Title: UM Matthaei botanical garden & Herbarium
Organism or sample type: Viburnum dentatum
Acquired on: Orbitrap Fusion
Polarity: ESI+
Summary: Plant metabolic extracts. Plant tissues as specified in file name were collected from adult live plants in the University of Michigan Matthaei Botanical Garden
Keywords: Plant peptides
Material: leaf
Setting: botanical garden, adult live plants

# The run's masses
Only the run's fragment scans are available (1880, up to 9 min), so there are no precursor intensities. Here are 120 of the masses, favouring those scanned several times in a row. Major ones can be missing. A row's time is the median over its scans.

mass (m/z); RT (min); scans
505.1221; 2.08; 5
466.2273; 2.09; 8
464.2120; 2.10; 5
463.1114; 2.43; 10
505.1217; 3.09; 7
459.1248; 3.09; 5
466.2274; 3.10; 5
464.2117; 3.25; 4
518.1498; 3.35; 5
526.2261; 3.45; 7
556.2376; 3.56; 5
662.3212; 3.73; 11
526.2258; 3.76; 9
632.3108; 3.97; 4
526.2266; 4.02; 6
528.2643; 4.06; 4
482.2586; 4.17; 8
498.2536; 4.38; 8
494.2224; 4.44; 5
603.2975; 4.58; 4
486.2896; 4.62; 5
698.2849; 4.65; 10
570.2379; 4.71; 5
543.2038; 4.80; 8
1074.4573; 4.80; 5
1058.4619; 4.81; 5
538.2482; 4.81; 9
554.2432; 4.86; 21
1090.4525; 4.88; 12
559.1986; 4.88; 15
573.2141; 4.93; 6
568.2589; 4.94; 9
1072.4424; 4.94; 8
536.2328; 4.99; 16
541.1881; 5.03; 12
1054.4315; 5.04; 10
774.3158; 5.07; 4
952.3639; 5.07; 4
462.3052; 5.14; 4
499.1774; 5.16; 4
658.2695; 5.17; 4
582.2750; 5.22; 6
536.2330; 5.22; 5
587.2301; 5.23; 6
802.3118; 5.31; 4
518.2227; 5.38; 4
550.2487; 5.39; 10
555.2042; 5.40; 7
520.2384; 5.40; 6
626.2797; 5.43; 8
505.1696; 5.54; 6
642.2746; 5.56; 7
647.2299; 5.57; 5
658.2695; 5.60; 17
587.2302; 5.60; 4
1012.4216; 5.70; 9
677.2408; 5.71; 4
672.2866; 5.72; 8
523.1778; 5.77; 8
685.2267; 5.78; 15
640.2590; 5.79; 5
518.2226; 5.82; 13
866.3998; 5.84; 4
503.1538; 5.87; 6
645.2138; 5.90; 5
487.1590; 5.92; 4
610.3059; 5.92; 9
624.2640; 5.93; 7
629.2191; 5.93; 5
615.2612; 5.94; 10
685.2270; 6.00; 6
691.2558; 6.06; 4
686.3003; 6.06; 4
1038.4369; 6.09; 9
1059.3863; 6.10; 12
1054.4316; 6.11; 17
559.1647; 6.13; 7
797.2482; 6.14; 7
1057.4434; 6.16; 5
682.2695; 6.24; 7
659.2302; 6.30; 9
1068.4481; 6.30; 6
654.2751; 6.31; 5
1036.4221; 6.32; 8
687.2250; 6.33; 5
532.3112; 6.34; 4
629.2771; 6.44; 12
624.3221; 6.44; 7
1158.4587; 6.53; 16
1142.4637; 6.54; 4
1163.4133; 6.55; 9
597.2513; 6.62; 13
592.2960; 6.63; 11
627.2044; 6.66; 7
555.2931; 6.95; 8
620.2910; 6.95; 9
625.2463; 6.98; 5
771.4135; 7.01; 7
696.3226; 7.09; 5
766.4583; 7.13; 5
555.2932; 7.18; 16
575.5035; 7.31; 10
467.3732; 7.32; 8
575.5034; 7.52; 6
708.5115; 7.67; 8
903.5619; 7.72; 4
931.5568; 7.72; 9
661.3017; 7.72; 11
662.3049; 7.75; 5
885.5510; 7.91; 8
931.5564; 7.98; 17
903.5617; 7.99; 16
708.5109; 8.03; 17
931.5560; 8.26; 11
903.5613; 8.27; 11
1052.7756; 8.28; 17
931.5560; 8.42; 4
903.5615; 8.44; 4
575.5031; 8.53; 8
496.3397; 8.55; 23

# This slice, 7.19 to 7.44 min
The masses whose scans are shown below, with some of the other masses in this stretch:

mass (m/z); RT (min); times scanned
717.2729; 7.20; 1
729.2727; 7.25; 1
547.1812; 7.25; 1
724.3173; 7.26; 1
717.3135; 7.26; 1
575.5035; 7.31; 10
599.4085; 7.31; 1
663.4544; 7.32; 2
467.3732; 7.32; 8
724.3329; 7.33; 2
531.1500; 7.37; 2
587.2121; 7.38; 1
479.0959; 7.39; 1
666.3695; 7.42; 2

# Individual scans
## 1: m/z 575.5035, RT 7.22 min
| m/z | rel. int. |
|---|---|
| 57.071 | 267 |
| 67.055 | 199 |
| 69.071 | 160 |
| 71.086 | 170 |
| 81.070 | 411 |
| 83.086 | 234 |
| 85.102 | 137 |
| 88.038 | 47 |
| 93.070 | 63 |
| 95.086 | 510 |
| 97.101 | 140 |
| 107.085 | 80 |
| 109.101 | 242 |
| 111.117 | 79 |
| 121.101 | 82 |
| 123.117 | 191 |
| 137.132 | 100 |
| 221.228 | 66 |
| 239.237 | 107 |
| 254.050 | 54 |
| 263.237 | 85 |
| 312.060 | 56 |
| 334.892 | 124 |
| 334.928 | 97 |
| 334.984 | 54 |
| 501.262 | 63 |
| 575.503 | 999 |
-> Likely formula C37H68O5 ([M+H-H2O]+, ion C37H67O4+). Confidence 0.92. Likely class: Glycerolipids.
Annotated peaks:
- 575.503 = C37H67O4+ precursor
- 263.237 = C18H31O+
- 239.237 = C16H31O+
- 137.132 = C10H17+
- 123.117 = C9H15+
- 121.101 = C9H13+
- 111.117 = C8H15+
- 109.101 = C8H13+
- 107.085 = C8H11+
- 97.101 = C7H13+
- 95.086 = C7H11+
- 93.070 = C7H9+
- 85.102 = C6H13+
- 83.086 = C6H11+
- 81.070 = C6H9+
- 71.086 = C5H11+
- 69.071 = C5H9+
- 67.055 = C5H7+
- 57.071 = C4H9+

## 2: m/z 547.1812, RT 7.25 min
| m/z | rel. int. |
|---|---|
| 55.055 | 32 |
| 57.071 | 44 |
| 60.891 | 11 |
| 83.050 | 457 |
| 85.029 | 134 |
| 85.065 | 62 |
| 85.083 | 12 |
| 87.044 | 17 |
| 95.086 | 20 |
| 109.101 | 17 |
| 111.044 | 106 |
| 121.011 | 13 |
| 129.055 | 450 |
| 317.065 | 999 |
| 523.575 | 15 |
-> Ranked ion formulas (unconfirmed): C27H31O12+, score 0.52. Top candidate: [M+H]+ of C27H30O12. Assuming C27H31O12+: fragment formulas: 317.065 C16H13O7+, 129.055 C6H9O3+, 111.044 C6H7O2+, 85.065 C5H9O+, 85.029 C4H5O2+, 83.050 C5H7O+, 57.071 C4H9+.

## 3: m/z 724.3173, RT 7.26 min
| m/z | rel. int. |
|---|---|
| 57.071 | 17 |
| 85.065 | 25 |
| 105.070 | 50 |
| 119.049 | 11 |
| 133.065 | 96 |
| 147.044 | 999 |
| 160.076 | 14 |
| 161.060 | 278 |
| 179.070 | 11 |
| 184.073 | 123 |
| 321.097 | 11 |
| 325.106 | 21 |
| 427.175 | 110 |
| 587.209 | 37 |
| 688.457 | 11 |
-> By mass alone: 105.070 C8H9+. Ranked ion formulas (unconfirmed): C35H50NO15+, score 0.44.

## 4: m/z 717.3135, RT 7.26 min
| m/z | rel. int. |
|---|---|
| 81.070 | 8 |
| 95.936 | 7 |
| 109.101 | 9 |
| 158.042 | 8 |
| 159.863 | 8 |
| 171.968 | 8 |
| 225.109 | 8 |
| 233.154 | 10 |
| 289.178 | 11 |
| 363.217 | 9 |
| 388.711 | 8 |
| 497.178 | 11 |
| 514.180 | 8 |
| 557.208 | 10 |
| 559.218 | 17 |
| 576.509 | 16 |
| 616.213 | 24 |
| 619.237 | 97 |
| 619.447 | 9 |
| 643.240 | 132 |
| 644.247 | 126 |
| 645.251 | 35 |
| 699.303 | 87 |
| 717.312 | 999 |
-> Losses from the precursor: H2O to 699.303. By mass alone: 109.101 C8H13+, 81.070 C6H9+.

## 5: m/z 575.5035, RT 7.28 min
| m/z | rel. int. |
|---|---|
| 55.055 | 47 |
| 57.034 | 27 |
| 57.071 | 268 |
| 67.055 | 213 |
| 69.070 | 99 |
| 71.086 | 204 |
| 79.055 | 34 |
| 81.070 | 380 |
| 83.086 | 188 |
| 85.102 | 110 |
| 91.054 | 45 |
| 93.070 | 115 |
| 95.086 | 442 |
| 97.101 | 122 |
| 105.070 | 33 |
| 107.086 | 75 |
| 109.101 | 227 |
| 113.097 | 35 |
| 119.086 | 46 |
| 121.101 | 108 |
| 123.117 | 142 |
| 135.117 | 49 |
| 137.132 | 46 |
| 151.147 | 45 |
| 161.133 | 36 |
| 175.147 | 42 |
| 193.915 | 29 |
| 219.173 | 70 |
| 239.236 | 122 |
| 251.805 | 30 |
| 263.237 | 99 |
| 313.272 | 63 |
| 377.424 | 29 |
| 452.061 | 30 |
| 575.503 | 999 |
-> Likely formula C37H68O5 ([M+H-H2O]+, ion C37H67O4+). Confidence 0.94.
Annotated peaks:
- 575.503 = C37H67O4+ precursor
- 263.237 = C18H31O+
- 161.133 = C12H17+
- 137.132 = C10H17+
- 135.117 = C10H15+
- 123.117 = C9H15+
- 121.101 = C9H13+
- 119.086 = C9H11+
- 113.097 = C7H13O+
- 109.101 = C8H13+
- 107.086 = C8H11+
- 105.070 = C8H9+
- 97.101 = C7H13+
- 95.086 = C7H11+
- 93.070 = C7H9+
- 91.054 = C7H7+
- 85.102 = C6H13+
- 83.086 = C6H11+
- 81.070 = C6H9+
- 79.055 = C6H7+
- 71.086 = C5H11+
- 69.070 = C5H9+
- 67.055 = C5H7+
- 57.071 = C4H9+
- 57.034 = C3H5O+
- 55.055 = C4H7+

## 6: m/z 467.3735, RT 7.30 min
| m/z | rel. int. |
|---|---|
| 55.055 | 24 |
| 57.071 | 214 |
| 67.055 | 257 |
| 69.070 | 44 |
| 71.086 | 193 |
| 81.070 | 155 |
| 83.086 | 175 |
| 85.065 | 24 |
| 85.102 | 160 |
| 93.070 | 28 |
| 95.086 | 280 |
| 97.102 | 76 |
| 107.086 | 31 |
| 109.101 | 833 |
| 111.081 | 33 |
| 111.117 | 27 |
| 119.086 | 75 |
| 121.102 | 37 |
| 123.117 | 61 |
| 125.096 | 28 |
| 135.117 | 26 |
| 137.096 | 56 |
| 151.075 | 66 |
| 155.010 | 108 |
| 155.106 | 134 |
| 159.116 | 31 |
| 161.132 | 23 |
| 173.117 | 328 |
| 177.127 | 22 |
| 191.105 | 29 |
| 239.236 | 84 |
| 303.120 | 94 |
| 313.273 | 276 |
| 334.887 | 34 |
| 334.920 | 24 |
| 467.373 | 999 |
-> Tentative composition C28H51O5+. Confidence 0.81.
Annotated peaks:
- 467.373 = C28H51O5+ precursor
- 313.273 = C19H37O3+
- 239.236 = C16H31O+
- 173.117 = C9H17O3+
- 155.106 = C9H15O2+
- 151.075 = C9H11O2+
- 137.096 = C9H13O+
- 123.117 = C9H15+
- 121.102 = C9H13+
- 119.086 = C9H11+
- 109.101 = C8H13+
- 97.102 = C7H13+
- 95.086 = C7H11+
- 85.102 = C6H13+
- 83.086 = C6H11+
- 81.070 = C6H9+
- 71.086 = C5H11+
- 69.070 = C5H9+
- 67.055 = C5H7+
- 57.071 = C4H9+

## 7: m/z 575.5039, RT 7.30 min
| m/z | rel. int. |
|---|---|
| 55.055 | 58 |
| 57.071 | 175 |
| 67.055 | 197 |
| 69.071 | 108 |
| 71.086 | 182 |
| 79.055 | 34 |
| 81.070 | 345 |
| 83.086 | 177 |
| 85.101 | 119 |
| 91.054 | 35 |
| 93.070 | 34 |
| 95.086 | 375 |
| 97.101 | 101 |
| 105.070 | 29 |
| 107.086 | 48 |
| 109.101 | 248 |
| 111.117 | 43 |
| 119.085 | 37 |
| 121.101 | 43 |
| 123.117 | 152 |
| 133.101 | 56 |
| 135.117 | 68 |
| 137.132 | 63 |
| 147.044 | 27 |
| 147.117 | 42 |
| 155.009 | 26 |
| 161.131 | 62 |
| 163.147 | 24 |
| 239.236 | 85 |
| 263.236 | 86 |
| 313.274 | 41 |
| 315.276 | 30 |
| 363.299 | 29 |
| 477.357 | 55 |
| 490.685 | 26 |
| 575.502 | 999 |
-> Likely formula C37H68O5 ([M+H-H2O]+, ion C37H67O4+). Confidence 0.94. Likely class: Glycerolipids.
Annotated peaks:
- 575.502 = C37H67O4+ precursor
- 313.274 = C19H37O3+
- 263.236 = C18H31O+
- 163.147 = C12H19+
- 147.117 = C11H15+
- 147.044 = C9H7O2+
- 135.117 = C10H15+
- 133.101 = C10H13+
- 123.117 = C9H15+
- 121.101 = C9H13+
- 119.085 = C9H11+
- 111.117 = C8H15+
- 109.101 = C8H13+
- 107.086 = C8H11+
- 105.070 = C8H9+
- 97.101 = C7H13+
- 95.086 = C7H11+
- 93.070 = C7H9+
- 91.054 = C7H7+
- 85.101 = C6H13+
- 83.086 = C6H11+
- 81.070 = C6H9+
- 79.055 = C6H7+
- 71.086 = C5H11+
- 69.071 = C5H9+
- 67.055 = C5H7+
- 57.071 = C4H9+
- 55.055 = C4H7+

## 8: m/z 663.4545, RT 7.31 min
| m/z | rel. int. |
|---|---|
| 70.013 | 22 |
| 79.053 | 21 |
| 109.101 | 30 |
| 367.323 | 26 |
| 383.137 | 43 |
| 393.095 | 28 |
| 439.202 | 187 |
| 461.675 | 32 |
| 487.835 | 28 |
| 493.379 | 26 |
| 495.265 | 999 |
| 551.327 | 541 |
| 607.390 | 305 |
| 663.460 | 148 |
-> C42H63O4P, seen as [M+H]+. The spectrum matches Tris(2,4-di-tert-butylphenyl)phosphate, CC(C)(C)c1ccc(OP(=O)(Oc2ccc(C(C)(C)C)cc2C(C)(C)C)Oc2ccc(C(C)(C)C)cc2C(C)(C)C)c(C(C)(C)C)c1 (MSI level 2). Class: Organic phosphoric acids and derivatives.
Annotated peaks:
- 663.460 = C42H64O4P+ precursor
- 607.390 = C38H56O4P+
- 495.265 = C30H40O4P+
- 439.202 = C26H32O4P+

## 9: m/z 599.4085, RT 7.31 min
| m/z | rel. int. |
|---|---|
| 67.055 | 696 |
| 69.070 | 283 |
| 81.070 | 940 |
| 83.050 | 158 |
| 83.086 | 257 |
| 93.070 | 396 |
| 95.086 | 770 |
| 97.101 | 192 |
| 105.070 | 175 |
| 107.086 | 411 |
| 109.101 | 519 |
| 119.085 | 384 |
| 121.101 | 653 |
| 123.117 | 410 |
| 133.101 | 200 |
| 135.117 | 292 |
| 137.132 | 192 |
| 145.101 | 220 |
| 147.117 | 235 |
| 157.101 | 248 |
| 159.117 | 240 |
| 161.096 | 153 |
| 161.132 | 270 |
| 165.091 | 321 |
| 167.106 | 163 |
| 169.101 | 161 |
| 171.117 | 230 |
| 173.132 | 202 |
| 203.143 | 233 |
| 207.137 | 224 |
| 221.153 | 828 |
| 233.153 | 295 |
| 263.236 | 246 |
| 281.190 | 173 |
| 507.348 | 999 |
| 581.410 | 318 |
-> Ranked ion formulas (unconfirmed): C40H55O4+, score 0.74. Top candidate: [M+H]+ of C40H54O4. Assuming C40H55O4+: assigned ions: 507.348 C33H47O4+, 281.190 C20H25O+, 233.153 C15H21O2+, 221.153 C14H21O2+, 207.137 C13H19O2+, 203.143 C14H19O+, 173.132 C13H17+, 171.117 C13H15+, 169.101 C13H13+, 167.106 C10H15O2+, 165.091 C10H13O2+, 161.132 C12H17+, 161.096 C11H13O+, 159.117 C12H15+, 157.101 C12H13+, 147.117 C11H15+, 145.101 C11H13+, 137.132 C10H17+, 135.117 C10H15+, 133.101 C10H13+, 123.117 C9H15+, 121.101 C9H13+, 119.085 C9H11+, 109.101 C8H13+, 107.086 C8H11+, 105.070 C8H9+, 97.101 C7H13+, 95.086 C7H11+, 93.070 C7H9+, 83.086 C6H11+, 83.050 C5H7O+, 81.070 C6H9+, 69.070 C5H9+, 67.055 C5H7+.

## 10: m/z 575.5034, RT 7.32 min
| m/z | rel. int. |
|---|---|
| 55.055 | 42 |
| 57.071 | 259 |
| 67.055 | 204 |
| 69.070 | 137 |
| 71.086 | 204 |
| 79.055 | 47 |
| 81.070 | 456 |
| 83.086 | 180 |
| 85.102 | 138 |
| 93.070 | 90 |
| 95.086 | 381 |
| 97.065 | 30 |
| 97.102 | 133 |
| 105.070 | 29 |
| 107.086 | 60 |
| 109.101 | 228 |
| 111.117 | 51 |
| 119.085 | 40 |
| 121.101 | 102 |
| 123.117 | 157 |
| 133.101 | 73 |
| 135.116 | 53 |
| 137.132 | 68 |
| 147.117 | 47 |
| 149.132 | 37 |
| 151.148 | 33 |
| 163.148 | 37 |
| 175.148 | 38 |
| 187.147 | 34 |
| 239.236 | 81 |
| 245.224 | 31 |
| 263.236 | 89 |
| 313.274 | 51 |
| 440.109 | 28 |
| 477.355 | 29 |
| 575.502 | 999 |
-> Likely formula C37H68O5 ([M+H-H2O]+, ion C37H67O4+). Confidence 0.95. Likely class: Glycerolipids.
Annotated peaks:
- 575.502 = C37H67O4+ precursor
- 313.274 = C19H37O3+
- 239.236 = C16H31O+
- 187.147 = C14H19+
- 175.148 = C13H19+
- 163.148 = C12H19+
- 151.148 = C11H19+
- 149.132 = C11H17+
- 147.117 = C11H15+
- 137.132 = C10H17+
- 135.116 = C10H15+
- 133.101 = C10H13+
- 123.117 = C9H15+
- 121.101 = C9H13+
- 119.085 = C9H11+
- 111.117 = C8H15+
- 109.101 = C8H13+
- 107.086 = C8H11+
- 105.070 = C8H9+
- 97.102 = C7H13+
- 97.065 = C6H9O+
- 95.086 = C7H11+
- 93.070 = C7H9+
- 85.102 = C6H13+
- 83.086 = C6H11+
- 81.070 = C6H9+
- 79.055 = C6H7+
- 71.086 = C5H11+
- 69.070 = C5H9+
- 67.055 = C5H7+
- 57.071 = C4H9+
- 55.055 = C4H7+

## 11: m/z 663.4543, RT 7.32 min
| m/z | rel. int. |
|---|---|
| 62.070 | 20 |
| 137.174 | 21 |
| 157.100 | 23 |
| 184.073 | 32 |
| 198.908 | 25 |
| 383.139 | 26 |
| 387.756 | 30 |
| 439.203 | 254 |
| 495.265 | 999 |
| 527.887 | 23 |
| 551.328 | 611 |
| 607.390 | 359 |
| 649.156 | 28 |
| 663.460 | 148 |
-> Neutral formula C42H63O4P ([M+H]+); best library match Tris(2,4-di-tert-butylphenyl)phosphate, SMILES CC(C)(C)c1ccc(OP(=O)(Oc2ccc(C(C)(C)C)cc2C(C)(C)C)Oc2ccc(C(C)(C)C)cc2C(C)(C)C)c(C(C)(C)C)c1. Belongs to Organic phosphoric acids and derivatives.
Annotated peaks:
- 663.460 = C42H64O4P+ precursor
- 607.390 = C38H56O4P+
- 551.328 = C34H48O4P+
- 495.265 = C30H40O4P+
- 439.203 = C26H32O4P+

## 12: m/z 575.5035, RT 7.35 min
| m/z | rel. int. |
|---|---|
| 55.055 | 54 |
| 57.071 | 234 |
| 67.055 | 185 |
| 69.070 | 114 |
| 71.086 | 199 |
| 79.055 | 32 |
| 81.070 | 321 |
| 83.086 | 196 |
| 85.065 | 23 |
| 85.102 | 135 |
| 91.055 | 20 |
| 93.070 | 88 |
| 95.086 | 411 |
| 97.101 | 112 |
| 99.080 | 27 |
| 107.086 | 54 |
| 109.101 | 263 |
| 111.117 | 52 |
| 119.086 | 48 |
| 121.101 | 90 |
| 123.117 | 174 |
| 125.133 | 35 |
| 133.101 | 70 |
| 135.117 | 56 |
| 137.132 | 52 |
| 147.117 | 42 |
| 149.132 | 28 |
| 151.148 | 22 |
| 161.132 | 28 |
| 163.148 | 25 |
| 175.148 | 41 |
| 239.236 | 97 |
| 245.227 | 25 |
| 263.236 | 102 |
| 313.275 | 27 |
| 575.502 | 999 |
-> Likely formula C37H68O5 ([M+H-H2O]+, ion C37H67O4+). Confidence 0.95. Likely class: Glycerolipids.
Annotated peaks:
- 575.502 = C37H67O4+ precursor
- 313.275 = C19H37O3+
- 263.236 = C18H31O+
- 245.227 = C18H29+
- 175.148 = C13H19+
- 163.148 = C12H19+
- 161.132 = C12H17+
- 151.148 = C11H19+
- 149.132 = C11H17+
- 147.117 = C11H15+
- 137.132 = C10H17+
- 135.117 = C10H15+
- 133.101 = C10H13+
- 125.133 = C9H17+
- 123.117 = C9H15+
- 121.101 = C9H13+
- 119.086 = C9H11+
- 111.117 = C8H15+
- 109.101 = C8H13+
- 107.086 = C8H11+
- 99.080 = C6H11O+
- 97.101 = C7H13+
- 95.086 = C7H11+
- 93.070 = C7H9+
- 91.055 = C7H7+
- 85.102 = C6H13+
- 85.065 = C5H9O+
- 83.086 = C6H11+
- 81.070 = C6H9+
- 79.055 = C6H7+
- 71.086 = C5H11+
- 69.070 = C5H9+
- 67.055 = C5H7+
- 57.071 = C4H9+
- 55.055 = C4H7+

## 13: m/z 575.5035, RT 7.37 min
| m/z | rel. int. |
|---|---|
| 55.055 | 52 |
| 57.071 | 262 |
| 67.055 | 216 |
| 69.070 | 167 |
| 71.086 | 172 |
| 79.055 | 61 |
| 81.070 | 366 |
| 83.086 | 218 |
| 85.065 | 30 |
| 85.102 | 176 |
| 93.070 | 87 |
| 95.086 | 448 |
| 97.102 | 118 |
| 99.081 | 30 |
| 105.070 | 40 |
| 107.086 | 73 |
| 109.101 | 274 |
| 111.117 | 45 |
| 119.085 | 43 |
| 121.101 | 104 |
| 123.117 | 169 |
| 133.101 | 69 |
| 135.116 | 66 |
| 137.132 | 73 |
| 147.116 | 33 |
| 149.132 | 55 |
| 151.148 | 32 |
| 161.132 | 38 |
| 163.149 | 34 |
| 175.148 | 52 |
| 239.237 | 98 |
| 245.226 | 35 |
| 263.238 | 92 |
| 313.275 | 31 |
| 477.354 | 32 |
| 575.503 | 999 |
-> Likely formula C37H68O5 ([M+H-H2O]+, ion C37H67O4+). Confidence 0.95. Likely class: Glycerolipids.
Annotated peaks:
- 575.503 = C37H67O4+ precursor
- 313.275 = C19H37O3+
- 263.238 = C18H31O+
- 245.226 = C18H29+
- 239.237 = C16H31O+
- 175.148 = C13H19+
- 163.149 = C12H19+
- 161.132 = C12H17+
- 151.148 = C11H19+
- 149.132 = C11H17+
- 137.132 = C10H17+
- 135.116 = C10H15+
- 133.101 = C10H13+
- 123.117 = C9H15+
- 121.101 = C9H13+
- 119.085 = C9H11+
- 111.117 = C8H15+
- 109.101 = C8H13+
- 107.086 = C8H11+
- 105.070 = C8H9+
- 99.081 = C6H11O+
- 97.102 = C7H13+
- 95.086 = C7H11+
- 93.070 = C7H9+
- 85.102 = C6H13+
- 85.065 = C5H9O+
- 83.086 = C6H11+
- 81.070 = C6H9+
- 79.055 = C6H7+
- 71.086 = C5H11+
- 69.070 = C5H9+
- 67.055 = C5H7+
- 57.071 = C4H9+
- 55.055 = C4H7+

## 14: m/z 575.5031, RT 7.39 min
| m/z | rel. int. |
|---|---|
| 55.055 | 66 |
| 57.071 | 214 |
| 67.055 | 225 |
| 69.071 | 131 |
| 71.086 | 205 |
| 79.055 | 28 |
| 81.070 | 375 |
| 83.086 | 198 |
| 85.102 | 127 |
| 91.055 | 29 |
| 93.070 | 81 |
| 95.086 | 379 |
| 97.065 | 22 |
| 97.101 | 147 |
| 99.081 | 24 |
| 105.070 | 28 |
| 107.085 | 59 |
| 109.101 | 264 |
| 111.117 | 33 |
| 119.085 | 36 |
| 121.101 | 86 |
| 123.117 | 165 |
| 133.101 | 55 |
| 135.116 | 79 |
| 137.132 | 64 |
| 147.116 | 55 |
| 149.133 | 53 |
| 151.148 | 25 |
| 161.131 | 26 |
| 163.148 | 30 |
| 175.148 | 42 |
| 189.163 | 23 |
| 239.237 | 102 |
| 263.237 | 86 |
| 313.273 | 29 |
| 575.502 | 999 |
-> Likely formula C37H68O5 ([M+H-H2O]+, ion C37H67O4+). Confidence 0.95.
Annotated peaks:
- 575.502 = C37H67O4+ precursor
- 313.273 = C19H37O3+
- 263.237 = C18H31O+
- 239.237 = C16H31O+
- 189.163 = C14H21+
- 175.148 = C13H19+
- 163.148 = C12H19+
- 151.148 = C11H19+
- 149.133 = C11H17+
- 147.116 = C11H15+
- 137.132 = C10H17+
- 135.116 = C10H15+
- 133.101 = C10H13+
- 123.117 = C9H15+
- 121.101 = C9H13+
- 119.085 = C9H11+
- 111.117 = C8H15+
- 109.101 = C8H13+
- 107.085 = C8H11+
- 105.070 = C8H9+
- 99.081 = C6H11O+
- 97.101 = C7H13+
- 97.065 = C6H9O+
- 95.086 = C7H11+
- 93.070 = C7H9+
- 91.055 = C7H7+
- 85.102 = C6H13+
- 83.086 = C6H11+
- 81.070 = C6H9+
- 79.055 = C6H7+
- 71.086 = C5H11+
- 69.071 = C5H9+
- 67.055 = C5H7+
- 57.071 = C4H9+
- 55.055 = C4H7+

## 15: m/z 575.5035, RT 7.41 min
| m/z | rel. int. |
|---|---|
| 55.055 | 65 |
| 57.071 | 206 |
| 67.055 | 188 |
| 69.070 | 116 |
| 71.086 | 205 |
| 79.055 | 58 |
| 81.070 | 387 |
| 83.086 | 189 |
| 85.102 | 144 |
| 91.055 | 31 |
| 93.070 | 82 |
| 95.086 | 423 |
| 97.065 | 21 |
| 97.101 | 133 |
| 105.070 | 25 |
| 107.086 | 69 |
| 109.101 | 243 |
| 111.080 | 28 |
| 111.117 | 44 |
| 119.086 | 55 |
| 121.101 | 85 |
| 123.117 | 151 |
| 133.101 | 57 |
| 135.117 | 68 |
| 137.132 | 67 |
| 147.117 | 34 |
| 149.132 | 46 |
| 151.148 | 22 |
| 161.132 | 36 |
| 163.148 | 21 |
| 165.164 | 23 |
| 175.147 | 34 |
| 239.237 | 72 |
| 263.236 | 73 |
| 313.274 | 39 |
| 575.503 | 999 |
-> Likely formula C37H68O5 ([M+H-H2O]+, ion C37H67O4+). Confidence 0.95. Likely class: Glycerolipids.
Annotated peaks:
- 575.503 = C37H67O4+ precursor
- 313.274 = C19H37O3+
- 239.237 = C16H31O+
- 175.147 = C13H19+
- 165.164 = C12H21+
- 163.148 = C12H19+
- 161.132 = C12H17+
- 151.148 = C11H19+
- 149.132 = C11H17+
- 147.117 = C11H15+
- 137.132 = C10H17+
- 135.117 = C10H15+
- 133.101 = C10H13+
- 123.117 = C9H15+
- 121.101 = C9H13+
- 119.086 = C9H11+
- 111.117 = C8H15+
- 111.080 = C7H11O+
- 109.101 = C8H13+
- 107.086 = C8H11+
- 105.070 = C8H9+
- 97.101 = C7H13+
- 97.065 = C6H9O+
- 95.086 = C7H11+
- 93.070 = C7H9+
- 91.055 = C7H7+
- 85.102 = C6H13+
- 83.086 = C6H11+
- 81.070 = C6H9+
- 79.055 = C6H7+
- 71.086 = C5H11+
- 69.070 = C5H9+
- 67.055 = C5H7+
- 57.071 = C4H9+
- 55.055 = C4H7+

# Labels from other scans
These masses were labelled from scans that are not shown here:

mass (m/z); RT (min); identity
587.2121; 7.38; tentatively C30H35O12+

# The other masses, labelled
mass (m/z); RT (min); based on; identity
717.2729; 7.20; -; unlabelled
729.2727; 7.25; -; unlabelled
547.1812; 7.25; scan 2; unlabelled
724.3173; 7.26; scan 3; unlabelled
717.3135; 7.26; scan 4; unlabelled
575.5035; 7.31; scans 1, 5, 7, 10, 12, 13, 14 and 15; probably C37H68O5 [M+H-H2O]+
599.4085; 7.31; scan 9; unlabelled
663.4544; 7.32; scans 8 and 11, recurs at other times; putatively Tris(2,4-di-tert-butylphenyl)phosphate, C42H63O4P [M+H]+, usually a lab contaminant (perhaps background, or a peak's tail)
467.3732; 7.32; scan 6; tentatively C28H51O5+
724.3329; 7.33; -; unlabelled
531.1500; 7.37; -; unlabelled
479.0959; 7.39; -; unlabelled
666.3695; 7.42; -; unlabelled